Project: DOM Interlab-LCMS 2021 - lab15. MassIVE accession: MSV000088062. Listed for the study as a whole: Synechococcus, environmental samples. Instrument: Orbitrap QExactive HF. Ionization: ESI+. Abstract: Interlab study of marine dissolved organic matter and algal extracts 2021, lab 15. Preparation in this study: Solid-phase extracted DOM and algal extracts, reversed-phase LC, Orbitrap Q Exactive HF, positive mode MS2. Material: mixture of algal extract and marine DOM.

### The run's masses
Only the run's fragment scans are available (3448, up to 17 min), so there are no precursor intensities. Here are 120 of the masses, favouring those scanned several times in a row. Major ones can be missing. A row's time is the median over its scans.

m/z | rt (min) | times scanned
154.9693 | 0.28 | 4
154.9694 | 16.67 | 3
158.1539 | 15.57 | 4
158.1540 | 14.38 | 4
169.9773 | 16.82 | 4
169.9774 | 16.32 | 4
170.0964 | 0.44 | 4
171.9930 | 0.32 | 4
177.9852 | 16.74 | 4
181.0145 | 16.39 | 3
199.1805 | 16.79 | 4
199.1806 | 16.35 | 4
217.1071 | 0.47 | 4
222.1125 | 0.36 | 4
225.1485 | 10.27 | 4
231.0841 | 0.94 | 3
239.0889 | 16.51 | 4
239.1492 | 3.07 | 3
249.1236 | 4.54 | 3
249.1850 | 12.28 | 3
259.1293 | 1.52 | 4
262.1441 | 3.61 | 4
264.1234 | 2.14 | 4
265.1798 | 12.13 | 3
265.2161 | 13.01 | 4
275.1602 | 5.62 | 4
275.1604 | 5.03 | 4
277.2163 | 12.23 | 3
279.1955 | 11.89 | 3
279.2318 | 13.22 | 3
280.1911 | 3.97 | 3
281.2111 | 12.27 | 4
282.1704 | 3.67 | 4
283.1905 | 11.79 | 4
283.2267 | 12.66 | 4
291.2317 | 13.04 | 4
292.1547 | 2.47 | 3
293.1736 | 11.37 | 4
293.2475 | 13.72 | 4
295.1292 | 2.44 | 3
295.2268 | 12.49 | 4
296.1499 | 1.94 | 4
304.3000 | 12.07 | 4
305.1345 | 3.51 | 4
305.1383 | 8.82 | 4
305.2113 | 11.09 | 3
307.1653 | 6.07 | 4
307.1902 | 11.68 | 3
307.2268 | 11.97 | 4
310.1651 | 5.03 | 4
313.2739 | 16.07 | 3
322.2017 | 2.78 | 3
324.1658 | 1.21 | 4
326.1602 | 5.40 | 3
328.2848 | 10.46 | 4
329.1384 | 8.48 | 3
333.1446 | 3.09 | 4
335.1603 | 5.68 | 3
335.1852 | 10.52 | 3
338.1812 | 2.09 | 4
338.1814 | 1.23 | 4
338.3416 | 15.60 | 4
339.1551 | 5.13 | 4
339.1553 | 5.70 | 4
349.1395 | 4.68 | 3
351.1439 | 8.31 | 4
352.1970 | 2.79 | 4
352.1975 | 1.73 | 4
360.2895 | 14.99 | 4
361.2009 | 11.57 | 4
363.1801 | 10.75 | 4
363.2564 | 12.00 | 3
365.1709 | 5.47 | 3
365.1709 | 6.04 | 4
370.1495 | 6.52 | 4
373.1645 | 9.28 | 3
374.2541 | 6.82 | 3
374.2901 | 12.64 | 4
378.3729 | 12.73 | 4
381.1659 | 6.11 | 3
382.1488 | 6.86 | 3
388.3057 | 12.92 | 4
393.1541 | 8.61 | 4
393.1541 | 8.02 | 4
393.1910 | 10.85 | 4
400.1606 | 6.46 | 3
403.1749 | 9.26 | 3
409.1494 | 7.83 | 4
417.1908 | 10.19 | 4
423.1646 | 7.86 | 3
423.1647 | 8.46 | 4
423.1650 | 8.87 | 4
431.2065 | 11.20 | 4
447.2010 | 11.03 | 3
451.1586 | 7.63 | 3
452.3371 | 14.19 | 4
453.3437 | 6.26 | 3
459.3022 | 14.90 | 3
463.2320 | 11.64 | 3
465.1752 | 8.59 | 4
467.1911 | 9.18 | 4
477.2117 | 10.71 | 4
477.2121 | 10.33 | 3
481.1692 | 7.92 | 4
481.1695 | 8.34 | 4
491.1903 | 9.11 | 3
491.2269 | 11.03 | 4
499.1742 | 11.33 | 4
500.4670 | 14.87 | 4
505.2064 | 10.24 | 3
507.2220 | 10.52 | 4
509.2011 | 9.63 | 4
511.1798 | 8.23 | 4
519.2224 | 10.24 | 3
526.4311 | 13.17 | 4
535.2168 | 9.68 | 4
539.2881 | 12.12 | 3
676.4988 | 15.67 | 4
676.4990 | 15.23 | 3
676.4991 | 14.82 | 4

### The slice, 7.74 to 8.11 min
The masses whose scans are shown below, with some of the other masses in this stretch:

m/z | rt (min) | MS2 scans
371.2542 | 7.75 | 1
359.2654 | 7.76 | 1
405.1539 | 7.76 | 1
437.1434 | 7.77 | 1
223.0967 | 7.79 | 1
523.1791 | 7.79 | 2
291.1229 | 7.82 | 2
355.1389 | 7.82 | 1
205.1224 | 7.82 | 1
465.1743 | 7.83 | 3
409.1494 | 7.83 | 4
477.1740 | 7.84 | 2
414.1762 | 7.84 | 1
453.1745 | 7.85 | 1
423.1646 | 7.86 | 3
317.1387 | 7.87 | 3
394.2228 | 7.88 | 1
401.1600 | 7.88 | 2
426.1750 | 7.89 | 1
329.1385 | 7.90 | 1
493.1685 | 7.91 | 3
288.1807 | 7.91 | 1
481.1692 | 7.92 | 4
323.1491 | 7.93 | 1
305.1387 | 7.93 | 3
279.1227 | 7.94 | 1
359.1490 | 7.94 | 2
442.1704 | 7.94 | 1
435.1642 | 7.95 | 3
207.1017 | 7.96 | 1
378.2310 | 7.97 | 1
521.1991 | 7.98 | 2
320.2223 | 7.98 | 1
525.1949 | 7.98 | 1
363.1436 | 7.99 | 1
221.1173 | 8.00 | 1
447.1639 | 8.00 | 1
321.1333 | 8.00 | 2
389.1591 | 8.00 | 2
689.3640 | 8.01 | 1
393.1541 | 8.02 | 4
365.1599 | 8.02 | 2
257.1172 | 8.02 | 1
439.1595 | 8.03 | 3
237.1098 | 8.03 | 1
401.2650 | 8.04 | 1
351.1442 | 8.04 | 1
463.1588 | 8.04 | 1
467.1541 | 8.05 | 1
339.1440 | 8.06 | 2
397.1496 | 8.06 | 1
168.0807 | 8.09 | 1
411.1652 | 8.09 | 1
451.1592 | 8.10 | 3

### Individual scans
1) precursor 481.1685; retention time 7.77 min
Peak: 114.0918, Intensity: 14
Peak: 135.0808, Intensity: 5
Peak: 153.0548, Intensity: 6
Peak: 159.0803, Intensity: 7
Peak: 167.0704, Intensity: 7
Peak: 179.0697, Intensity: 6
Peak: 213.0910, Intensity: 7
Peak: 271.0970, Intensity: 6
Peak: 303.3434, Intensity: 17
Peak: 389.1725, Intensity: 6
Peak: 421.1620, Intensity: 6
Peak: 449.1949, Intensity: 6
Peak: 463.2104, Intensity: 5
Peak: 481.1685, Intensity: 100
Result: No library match. Formula: undetermined. Small ions: 153.0548 C8H9O3+, 135.0808 C9H11O+, 114.0918 C6H12NO+.

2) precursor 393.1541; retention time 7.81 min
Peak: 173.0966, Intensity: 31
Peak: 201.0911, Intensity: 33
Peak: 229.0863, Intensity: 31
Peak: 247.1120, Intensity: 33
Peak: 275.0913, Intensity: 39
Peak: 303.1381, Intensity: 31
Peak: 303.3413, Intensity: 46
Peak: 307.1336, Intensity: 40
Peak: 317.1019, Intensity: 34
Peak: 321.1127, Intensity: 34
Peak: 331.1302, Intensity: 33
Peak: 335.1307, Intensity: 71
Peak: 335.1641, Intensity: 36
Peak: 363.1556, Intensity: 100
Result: Likely formula C20H24O8 ([M+H]+, ion C20H25O8+). A better scan would help confirm this.
Peak assignments:
- 173.0966: C12H13O+
- 201.0911: C13H13O2+
- 229.0863: C14H13O3+
- 247.1120: C18H15O+
- 275.0913: C15H15O5+
- 317.1019: C17H17O6+ (C3H8O2 lost)
- 321.1127: C20H17O4+

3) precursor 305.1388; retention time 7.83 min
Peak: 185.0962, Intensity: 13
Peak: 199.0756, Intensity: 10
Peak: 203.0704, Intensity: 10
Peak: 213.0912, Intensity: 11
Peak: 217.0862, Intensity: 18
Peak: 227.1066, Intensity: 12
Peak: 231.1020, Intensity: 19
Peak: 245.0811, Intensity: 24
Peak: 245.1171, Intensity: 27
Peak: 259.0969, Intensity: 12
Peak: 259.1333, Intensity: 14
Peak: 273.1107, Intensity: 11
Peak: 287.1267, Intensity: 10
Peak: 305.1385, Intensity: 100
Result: Composition C17H21O5+; not identified further.
Peak assignments:
- 185.0962: C13H13O+
- 199.0756: C13H11O2+
- 203.0704: C12H11O3+
- 213.0912: C14H13O2+ (C3H8O3 lost)
- 217.0862: C13H13O3+ (C4H8O2 lost)
- 227.1066: C15H15O2+ (C2H6O3 lost)
- 231.1020: C14H15O3+ (C3H6O2 lost)
- 245.0811: C14H13O4+ (C3H8O lost)
- 245.1171: C15H17O3+ (C2H4O2 lost)
- 259.0969: C15H15O4+ (C2H6O lost)
- 259.1333: C16H19O3+ (CH2O2 lost)
- 305.1385: C17H21O5+ (precursor)

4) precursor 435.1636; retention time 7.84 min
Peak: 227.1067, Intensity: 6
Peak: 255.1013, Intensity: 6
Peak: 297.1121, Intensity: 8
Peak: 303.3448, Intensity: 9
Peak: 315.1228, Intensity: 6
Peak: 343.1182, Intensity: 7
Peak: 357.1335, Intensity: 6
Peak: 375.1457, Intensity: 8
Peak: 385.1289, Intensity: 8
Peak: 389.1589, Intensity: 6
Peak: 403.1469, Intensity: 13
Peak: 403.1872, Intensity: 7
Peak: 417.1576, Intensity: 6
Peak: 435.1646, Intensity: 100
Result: Ion formula probably C22H27O9+. A better scan would help confirm this.
Peak assignments:
- 227.1067: C15H15O2+
- 255.1013: C16H15O3+
- 297.1121: C18H17O4+
- 315.1228: C18H19O5+
- 343.1182: C19H19O6+ (C3H8O3 lost)
- 357.1335: C20H21O6+ (C2H6O3 lost)
- 375.1457: C20H23O7+ (C2H4O2 lost)
- 385.1289: C21H21O7+
- 389.1589: C21H25O7+ (CH2O2 lost)
- 435.1646: C22H27O9+ (precursor)

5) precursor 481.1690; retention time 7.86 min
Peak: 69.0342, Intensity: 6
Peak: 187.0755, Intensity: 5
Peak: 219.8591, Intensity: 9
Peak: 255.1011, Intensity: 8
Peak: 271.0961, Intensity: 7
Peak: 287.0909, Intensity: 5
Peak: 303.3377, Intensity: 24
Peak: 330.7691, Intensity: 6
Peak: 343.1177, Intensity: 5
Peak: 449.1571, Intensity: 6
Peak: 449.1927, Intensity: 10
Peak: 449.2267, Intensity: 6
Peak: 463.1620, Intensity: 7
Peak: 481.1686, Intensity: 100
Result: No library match. Formula: undetermined. Small ions: 69.0342 C4H5O+.

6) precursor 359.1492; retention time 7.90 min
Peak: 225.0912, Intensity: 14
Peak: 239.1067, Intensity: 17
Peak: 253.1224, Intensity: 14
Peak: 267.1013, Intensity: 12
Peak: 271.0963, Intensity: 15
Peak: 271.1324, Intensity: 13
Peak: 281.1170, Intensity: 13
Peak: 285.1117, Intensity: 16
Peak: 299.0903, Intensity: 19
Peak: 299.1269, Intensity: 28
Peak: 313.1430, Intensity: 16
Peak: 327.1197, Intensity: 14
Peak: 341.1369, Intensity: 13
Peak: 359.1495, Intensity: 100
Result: Composition C20H23O6+; not identified further.
Peak assignments:
- 225.0912: C15H13O2+
- 239.1067: C16H15O2+
- 253.1224: C17H17O2+
- 267.1013: C17H15O3+ (C3H8O3 lost)
- 271.0963: C16H15O4+ (C4H8O2 lost)
- 271.1324: C17H19O3+ (C3H4O3 lost)
- 281.1170: C18H17O3+ (C2H6O3 lost)
- 285.1117: C17H17O4+ (C3H6O2 lost)
- 313.1430: C19H21O4+ (CH2O2 lost)
- 359.1495: C20H23O6+ (precursor)

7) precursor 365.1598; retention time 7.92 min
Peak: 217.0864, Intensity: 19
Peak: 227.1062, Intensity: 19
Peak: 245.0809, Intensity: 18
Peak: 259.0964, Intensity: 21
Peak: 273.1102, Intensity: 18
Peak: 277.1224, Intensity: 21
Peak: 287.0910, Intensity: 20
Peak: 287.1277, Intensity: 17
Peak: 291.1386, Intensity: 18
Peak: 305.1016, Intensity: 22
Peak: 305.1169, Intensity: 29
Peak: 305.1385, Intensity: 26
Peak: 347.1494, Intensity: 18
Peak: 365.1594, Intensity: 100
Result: Likely formula C19H24O7 ([M+H]+, ion C19H25O7+).
Peak assignments:
- 217.0864: C13H13O3+
- 227.1062: C15H15O2+
- 245.0809: C14H13O4+
- 259.0964: C15H15O4+
- 287.0910: C16H15O5+
- 287.1277: C17H19O4+ (C2H6O3 lost)
- 305.1016: C16H17O6+ (C3H8O lost)
- 305.1385: C17H21O5+ (C2H4O2 lost)
- 347.1494: C19H23O6+ (H2O lost)
- 365.1594: C19H25O7+ (precursor)

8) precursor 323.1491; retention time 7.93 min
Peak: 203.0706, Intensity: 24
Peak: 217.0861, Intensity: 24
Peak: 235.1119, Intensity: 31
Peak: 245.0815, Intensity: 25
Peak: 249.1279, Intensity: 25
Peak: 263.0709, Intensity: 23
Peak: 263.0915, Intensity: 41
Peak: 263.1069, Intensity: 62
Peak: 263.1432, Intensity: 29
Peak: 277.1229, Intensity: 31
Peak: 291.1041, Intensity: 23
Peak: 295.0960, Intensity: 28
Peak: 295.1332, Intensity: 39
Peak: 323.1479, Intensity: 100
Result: Composition C17H23O6+; not identified further. Another ion of the same compound would help confirm this.

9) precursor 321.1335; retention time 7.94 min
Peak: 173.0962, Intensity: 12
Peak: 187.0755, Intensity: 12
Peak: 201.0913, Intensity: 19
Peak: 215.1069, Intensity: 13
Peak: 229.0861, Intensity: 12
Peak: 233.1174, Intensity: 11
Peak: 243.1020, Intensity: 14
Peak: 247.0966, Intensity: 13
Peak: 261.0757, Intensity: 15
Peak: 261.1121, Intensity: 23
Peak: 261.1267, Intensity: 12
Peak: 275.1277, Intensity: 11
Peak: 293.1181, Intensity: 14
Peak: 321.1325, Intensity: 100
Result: Likely formula C17H20O6 ([M+H]+, ion C17H21O6+).
Peak assignments:
- 173.0962: C12H13O+
- 187.0755: C12H11O2+
- 201.0913: C13H13O2+
- 215.1069: C14H15O2+
- 229.0861: C14H13O3+ (C3H8O3 lost)
- 233.1174: C14H17O3+ (C3H4O3 lost)
- 243.1020: C15H15O3+ (C2H6O3 lost)
- 247.0966: C14H15O4+ (C3H6O2 lost)
- 261.0757: C14H13O5+ (C3H8O lost)
- 261.1121: C15H17O4+ (C2H4O2 lost)
- 275.1277: C16H19O4+ (CH2O2 lost)
- 321.1325: C17H21O6+ (precursor)

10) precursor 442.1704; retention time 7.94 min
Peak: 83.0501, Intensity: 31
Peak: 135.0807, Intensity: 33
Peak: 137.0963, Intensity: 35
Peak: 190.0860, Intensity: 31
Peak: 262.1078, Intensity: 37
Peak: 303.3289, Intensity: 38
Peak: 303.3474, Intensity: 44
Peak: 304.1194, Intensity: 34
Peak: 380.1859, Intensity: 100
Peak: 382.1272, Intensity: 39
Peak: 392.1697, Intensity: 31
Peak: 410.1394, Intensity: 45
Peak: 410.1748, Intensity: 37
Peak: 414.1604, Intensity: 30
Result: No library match. Formula: undetermined. Neutral losses: C6H12O6 to 262.1078. Small ions: 137.0963 C9H13O+, 135.0807 C9H11O+.

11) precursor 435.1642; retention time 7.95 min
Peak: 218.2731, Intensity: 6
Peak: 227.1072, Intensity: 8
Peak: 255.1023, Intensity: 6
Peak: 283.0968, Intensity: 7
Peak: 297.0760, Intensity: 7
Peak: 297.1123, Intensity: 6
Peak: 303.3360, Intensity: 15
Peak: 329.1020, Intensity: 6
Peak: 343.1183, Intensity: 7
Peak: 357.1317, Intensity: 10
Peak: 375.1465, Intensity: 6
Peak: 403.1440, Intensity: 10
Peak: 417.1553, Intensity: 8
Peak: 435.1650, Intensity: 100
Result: Ion formula probably C22H27O9+.
Peak assignments:
- 227.1072: C15H15O2+
- 255.1023: C16H15O3+
- 283.0968: C17H15O4+
- 297.1123: C18H17O4+
- 329.1020: C18H17O6+
- 343.1183: C19H19O6+ (C3H8O3 lost)
- 417.1553: C22H25O8+ (H2O lost)
- 435.1650: C22H27O9+ (precursor)

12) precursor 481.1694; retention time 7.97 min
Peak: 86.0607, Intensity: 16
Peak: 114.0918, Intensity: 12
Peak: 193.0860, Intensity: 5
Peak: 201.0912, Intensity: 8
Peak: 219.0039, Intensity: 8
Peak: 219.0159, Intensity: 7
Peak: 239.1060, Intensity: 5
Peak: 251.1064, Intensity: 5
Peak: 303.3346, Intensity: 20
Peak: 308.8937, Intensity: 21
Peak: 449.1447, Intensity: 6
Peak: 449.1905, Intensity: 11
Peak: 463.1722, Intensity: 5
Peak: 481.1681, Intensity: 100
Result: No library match. Formula: undetermined. Neutral losses: CH4O to 449.1447. Small ions: 114.0918 C6H12NO+, 86.0607 C4H8NO+.

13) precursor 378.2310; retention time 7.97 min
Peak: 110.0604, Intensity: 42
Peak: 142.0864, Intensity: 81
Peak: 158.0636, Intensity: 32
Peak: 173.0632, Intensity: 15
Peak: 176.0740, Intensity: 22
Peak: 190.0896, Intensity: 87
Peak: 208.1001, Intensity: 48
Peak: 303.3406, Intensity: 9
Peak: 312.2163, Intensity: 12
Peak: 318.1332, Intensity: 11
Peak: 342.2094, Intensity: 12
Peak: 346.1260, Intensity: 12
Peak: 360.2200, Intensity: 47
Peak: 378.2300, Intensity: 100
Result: Likely formula C18H35NO5S ([M+H]+, ion C18H36NO5S+).
Peak assignments:
- 110.0604: C6H8NO+
- 142.0864: C7H12NO2+
- 158.0636: C7H12NOS+
- 173.0632: C8H13O2S+
- 176.0740: C7H14NO2S+
- 190.0896: C8H16NO2S+
- 208.1001: C8H18NO3S+
- 312.2163: C17H30NO4+
- 342.2094: C18H32NO3S+ (2 H2O lost)
- 360.2200: C18H34NO4S+ (H2O lost)
- 378.2300: C18H36NO5S+ (precursor)

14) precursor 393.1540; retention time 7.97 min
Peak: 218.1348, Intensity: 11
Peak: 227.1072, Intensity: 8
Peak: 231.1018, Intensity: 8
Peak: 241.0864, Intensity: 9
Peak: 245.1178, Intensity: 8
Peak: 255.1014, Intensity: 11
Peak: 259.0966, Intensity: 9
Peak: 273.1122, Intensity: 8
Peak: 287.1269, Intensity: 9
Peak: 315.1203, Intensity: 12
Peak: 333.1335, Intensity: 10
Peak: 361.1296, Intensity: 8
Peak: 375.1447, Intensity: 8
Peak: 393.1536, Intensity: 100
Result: Likely formula C20H24O8 ([M+H]+, ion C20H25O8+).
Peak assignments:
- 227.1072: C15H15O2+
- 231.1018: C14H15O3+
- 241.0864: C15H13O3+
- 245.1178: C15H17O3+
- 255.1014: C16H15O3+
- 259.0966: C15H15O4+
- 273.1122: C16H17O4+
- 333.1335: C18H21O6+ (C2H4O2 lost)
- 361.1296: C19H21O7+ (CH4O lost)
- 375.1447: C20H23O7+ (H2O lost)
- 393.1536: C20H25O8+ (precursor)

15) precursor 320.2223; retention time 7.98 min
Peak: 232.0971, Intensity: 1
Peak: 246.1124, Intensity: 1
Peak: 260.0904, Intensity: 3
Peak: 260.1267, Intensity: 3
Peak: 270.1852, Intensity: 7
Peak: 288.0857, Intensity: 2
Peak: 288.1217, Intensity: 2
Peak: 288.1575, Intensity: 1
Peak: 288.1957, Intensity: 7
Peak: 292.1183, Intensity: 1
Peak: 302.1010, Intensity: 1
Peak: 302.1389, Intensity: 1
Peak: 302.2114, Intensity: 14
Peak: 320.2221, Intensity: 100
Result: Ion formula probably C19H30NO3+. The call may need more than this one scan.
Peak assignments:
- 270.1852: C18H24NO+
- 288.1957: C18H26NO2+ (CH4O lost)
- 302.2114: C19H28NO2+ (H2O lost)
- 320.2221: C19H30NO3+ (precursor)

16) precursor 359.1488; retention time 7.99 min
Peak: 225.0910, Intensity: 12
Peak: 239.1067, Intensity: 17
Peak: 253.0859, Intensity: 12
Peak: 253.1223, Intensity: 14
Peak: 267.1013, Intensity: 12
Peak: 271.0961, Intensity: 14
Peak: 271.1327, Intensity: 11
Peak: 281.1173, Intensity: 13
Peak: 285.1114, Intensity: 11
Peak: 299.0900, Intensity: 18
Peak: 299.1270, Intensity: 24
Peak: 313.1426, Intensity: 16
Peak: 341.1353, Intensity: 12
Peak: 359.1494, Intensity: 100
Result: Composition C20H23O6+; not identified further.
Peak assignments:
- 225.0910: C15H13O2+
- 239.1067: C16H15O2+
- 253.0859: C16H13O3+
- 253.1223: C17H17O2+
- 267.1013: C17H15O3+ (C3H8O3 lost)
- 271.0961: C16H15O4+ (C4H8O2 lost)
- 271.1327: C17H19O3+ (C3H4O3 lost)
- 281.1173: C18H17O3+ (C2H6O3 lost)
- 359.1494: C20H23O6+ (precursor)

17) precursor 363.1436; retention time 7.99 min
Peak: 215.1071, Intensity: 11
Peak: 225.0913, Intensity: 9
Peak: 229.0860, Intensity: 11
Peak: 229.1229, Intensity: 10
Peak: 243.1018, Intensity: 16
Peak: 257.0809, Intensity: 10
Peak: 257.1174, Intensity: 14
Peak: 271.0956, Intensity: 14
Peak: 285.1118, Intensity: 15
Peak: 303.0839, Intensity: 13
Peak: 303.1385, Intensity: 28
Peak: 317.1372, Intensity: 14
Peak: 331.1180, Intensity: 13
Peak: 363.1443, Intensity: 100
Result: Likely formula C19H22O7 ([M+H]+, ion C19H23O7+).
Peak assignments:
- 215.1071: C14H15O2+
- 225.0913: C15H13O2+
- 229.0860: C14H13O3+
- 229.1229: C15H17O2+
- 243.1018: C15H15O3+
- 257.0809: C15H13O4+
- 257.1174: C16H17O3+
- 285.1118: C17H17O4+ (C2H6O3 lost)
- 331.1180: C18H19O6+ (CH4O lost)
- 363.1443: C19H23O7+ (precursor)

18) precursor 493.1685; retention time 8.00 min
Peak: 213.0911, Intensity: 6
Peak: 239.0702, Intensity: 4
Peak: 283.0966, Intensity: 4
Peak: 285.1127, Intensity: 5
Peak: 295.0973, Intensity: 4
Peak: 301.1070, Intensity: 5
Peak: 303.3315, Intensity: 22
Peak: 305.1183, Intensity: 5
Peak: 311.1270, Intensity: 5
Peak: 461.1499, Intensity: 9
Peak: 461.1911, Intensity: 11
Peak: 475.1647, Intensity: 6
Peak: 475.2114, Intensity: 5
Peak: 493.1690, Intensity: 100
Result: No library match. Formula: undetermined.

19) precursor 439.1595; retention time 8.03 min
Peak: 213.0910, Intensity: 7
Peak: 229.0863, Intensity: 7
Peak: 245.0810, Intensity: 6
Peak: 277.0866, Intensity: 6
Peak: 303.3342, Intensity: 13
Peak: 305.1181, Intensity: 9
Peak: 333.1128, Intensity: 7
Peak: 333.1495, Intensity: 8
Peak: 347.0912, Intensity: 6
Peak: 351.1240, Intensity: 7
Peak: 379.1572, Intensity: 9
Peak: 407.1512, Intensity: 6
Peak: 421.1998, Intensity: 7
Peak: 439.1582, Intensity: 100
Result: Ion formula probably C21H27O10+. Another ion of the same compound would help confirm this.
Peak assignments:
- 213.0910: C14H13O2+
- 229.0863: C14H13O3+
- 245.0810: C14H13O4+
- 277.0866: C18H13O3+
- 305.1181: C20H17O3+
- 439.1582: C21H27O10+ (precursor)

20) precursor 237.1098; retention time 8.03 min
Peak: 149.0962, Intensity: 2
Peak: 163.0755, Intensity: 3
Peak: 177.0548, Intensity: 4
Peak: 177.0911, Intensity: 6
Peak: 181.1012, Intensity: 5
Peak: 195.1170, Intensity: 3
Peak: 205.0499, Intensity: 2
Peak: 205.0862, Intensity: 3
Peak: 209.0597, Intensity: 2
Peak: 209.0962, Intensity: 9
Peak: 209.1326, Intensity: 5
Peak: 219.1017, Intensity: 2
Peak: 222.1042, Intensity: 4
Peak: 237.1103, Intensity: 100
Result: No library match. Formula: undetermined.

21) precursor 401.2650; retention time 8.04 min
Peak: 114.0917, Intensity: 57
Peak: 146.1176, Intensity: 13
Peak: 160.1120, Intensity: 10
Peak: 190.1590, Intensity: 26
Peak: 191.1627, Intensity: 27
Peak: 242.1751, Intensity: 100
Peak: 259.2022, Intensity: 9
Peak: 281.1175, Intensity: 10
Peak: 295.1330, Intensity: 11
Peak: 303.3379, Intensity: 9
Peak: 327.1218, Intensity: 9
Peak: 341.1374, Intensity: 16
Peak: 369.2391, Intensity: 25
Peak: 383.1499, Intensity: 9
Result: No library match. Formula candidates: C20H37N2O6+, score 0.16. Neutral losses: CH4O to 369.2391. Small ions: 160.1120 C11H14N+, 146.1176 C7H16NO2+, 114.0917 C6H12NO+.

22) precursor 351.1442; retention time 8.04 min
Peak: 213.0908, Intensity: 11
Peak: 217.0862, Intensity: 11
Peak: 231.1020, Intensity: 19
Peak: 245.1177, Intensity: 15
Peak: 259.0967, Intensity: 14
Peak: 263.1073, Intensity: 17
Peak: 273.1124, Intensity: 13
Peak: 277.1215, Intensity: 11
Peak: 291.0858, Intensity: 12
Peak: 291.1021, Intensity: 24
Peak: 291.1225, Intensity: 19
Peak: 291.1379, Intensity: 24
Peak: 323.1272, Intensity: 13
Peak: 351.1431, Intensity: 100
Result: Ion formula probably C18H23O7+.
Peak assignments:
- 213.0908: C14H13O2+
- 217.0862: C13H13O3+
- 231.1020: C14H15O3+
- 245.1177: C15H17O3+
- 259.0967: C15H15O4+ (C3H8O3 lost)
- 273.1124: C16H17O4+ (C2H6O3 lost)
- 291.0858: C15H15O6+ (C3H8O lost)
- 291.1225: C16H19O5+ (C2H4O2 lost)
- 351.1431: C18H23O7+ (precursor)

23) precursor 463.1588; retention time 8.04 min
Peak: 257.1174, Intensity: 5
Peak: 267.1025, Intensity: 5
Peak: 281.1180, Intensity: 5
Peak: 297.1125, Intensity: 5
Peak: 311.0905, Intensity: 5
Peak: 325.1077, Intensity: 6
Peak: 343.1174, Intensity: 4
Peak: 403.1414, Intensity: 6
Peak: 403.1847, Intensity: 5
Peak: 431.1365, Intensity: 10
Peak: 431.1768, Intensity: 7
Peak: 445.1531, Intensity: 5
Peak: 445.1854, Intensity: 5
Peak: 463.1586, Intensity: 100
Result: Ion formula probably C23H27O10+.
Peak assignments:
- 257.1174: C16H17O3+
- 267.1025: C17H15O3+
- 281.1180: C18H17O3+
- 297.1125: C18H17O4+
- 325.1077: C19H17O5+
- 343.1174: C19H19O6+
- 463.1586: C23H27O10+ (precursor)

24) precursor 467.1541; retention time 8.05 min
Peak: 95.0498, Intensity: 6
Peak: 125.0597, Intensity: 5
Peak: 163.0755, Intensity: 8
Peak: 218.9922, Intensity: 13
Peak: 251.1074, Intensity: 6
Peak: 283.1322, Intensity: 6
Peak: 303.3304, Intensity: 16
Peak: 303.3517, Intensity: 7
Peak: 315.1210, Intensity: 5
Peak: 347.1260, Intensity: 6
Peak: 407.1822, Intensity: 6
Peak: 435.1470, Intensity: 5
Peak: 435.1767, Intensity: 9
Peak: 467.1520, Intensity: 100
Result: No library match. Formula: undetermined. Small ions: 125.0597 C7H9O2+, 95.0498 C6H7O+.

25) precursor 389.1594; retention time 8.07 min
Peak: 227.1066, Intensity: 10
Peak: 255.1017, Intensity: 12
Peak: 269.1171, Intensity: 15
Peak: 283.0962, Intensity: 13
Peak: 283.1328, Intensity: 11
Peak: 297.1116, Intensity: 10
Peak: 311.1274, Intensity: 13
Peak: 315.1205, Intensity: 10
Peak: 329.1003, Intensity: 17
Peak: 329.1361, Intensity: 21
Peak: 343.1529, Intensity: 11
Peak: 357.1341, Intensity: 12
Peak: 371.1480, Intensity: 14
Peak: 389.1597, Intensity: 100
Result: Composition C21H25O7+; not identified further.
Ranked candidates for C21H24O7 [M+H]+:
- annulin B, CCc1c(C)cc2c(c1O)C(=O)C1OC(C)(C(=O)OC)C(=O)C(C)(C)C1C2=O 4%
- C=C(C)C1Cc2oc(cc2C(=O)OC)C(=O)CC2C=C(C(=O)O2)C(OCC)C1 4%
- COC1=CCC2CC3OC(=O)CC4C(C=O)=C(OC)C(=O)C(C2(C)C1=O)C34C 4%
- COC1=CCC2CC3OC(=O)C=C4C(CO)=C(OC)C(=O)C(C2(C)C1=O)C43C 3%
- none of these 85%
Peak assignments:
- 227.1066: C15H15O2+
- 255.1017: C16H15O3+
- 269.1171: C17H17O3+
- 283.0962: C17H15O4+
- 283.1328: C18H19O3+
- 297.1116: C18H17O4+ (C3H8O3 lost)
- 311.1274: C19H19O4+ (C2H6O3 lost)
- 357.1341: C20H21O6+ (CH4O lost)
- 389.1597: C21H25O7+ (precursor)

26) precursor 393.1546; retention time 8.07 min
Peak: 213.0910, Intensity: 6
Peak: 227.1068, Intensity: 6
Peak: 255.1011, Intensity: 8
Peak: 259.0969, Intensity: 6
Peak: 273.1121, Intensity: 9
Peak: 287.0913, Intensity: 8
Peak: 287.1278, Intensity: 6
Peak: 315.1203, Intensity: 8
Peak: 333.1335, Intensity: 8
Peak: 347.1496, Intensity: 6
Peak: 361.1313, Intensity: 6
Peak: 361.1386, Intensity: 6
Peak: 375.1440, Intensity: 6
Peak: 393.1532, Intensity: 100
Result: Likely formula C20H24O8 ([M+H]+, ion C20H25O8+).
Peak assignments:
- 213.0910: C14H13O2+
- 227.1068: C15H15O2+
- 255.1011: C16H15O3+
- 259.0969: C15H15O4+
- 273.1121: C16H17O4+
- 287.0913: C16H15O5+
- 287.1278: C17H19O4+
- 333.1335: C18H21O6+ (C2H4O2 lost)
- 347.1496: C19H23O6+ (CH2O2 lost)
- 375.1440: C20H23O7+ (H2O lost)
- 393.1532: C20H25O8+ (precursor)

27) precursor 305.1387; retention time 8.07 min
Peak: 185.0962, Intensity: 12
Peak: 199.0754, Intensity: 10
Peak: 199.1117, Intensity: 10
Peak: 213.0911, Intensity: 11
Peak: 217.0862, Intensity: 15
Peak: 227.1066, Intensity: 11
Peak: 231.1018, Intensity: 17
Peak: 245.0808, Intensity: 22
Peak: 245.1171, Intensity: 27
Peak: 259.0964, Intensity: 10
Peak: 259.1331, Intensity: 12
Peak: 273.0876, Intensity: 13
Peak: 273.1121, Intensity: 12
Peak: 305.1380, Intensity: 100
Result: Composition C17H21O5+; not identified further.
Peak assignments:
- 185.0962: C13H13O+
- 199.0754: C13H11O2+
- 199.1117: C14H15O+
- 213.0911: C14H13O2+ (C3H8O3 lost)
- 217.0862: C13H13O3+ (C4H8O2 lost)
- 227.1066: C15H15O2+ (C2H6O3 lost)
- 231.1018: C14H15O3+ (C3H6O2 lost)
- 245.0808: C14H13O4+ (C3H8O lost)
- 245.1171: C15H17O3+ (C2H4O2 lost)
- 259.0964: C15H15O4+ (C2H6O lost)
- 259.1331: C16H19O3+ (CH2O2 lost)
- 273.1121: C16H17O4+ (CH4O lost)
- 305.1380: C17H21O5+ (precursor)

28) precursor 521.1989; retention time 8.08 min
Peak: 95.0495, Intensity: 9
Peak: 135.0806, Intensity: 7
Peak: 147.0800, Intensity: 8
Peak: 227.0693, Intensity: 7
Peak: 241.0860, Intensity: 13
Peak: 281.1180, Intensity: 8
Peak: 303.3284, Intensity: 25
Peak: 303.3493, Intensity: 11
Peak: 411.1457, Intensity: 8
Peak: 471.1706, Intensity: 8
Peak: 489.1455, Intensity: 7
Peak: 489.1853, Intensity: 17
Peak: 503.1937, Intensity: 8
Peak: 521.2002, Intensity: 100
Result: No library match. Formula: undetermined. Small ions: 135.0806 C9H11O+, 95.0495 C6H7O+.

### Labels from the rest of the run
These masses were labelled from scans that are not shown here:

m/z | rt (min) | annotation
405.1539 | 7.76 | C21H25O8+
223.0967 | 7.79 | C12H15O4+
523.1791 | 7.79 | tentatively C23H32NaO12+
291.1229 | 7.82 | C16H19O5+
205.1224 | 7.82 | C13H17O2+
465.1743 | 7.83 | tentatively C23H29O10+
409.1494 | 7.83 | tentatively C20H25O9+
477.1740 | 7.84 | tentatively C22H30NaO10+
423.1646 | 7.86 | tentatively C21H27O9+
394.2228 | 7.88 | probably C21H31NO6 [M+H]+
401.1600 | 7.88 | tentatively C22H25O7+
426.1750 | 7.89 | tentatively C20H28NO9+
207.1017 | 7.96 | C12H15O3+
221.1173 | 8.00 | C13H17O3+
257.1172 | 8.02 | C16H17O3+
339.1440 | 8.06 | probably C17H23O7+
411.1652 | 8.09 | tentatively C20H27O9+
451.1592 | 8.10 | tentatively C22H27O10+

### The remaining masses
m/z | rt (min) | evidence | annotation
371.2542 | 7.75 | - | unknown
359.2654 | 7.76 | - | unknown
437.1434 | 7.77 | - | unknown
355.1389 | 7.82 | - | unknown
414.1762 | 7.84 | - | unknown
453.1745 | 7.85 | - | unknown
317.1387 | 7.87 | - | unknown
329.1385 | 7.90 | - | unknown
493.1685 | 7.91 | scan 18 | unknown
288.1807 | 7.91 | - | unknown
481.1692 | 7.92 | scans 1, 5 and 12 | unknown
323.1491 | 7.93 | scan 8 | probably C17H23O6+
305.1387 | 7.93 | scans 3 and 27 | C17H21O5+
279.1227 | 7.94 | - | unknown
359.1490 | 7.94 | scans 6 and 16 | C20H23O6+
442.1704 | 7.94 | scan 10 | unknown
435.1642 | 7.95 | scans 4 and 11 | tentatively C22H27O9+
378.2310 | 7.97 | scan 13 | probably C18H35NO5S [M+H]+
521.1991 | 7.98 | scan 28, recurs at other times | unknown (perhaps background, or a peak's tail)
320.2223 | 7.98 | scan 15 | tentatively C19H30NO3+
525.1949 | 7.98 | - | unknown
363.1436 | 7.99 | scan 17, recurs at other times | probably C19H22O7 [M+H]+ (perhaps background, or a peak's tail)
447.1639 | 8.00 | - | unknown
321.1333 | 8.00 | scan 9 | probably C17H20O6 [M+H]+
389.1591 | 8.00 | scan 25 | C21H25O7+
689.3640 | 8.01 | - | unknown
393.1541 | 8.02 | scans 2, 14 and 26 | probably C20H24O8 [M+H]+
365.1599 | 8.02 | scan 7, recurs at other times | probably C19H24O7 [M+H]+ (perhaps background, or a peak's tail)
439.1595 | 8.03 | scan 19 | tentatively C21H27O10+
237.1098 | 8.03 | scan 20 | unknown
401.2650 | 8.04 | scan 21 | unknown
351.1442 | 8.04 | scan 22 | tentatively C18H23O7+
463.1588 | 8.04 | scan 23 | tentatively C23H27O10+
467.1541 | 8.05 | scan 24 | unknown
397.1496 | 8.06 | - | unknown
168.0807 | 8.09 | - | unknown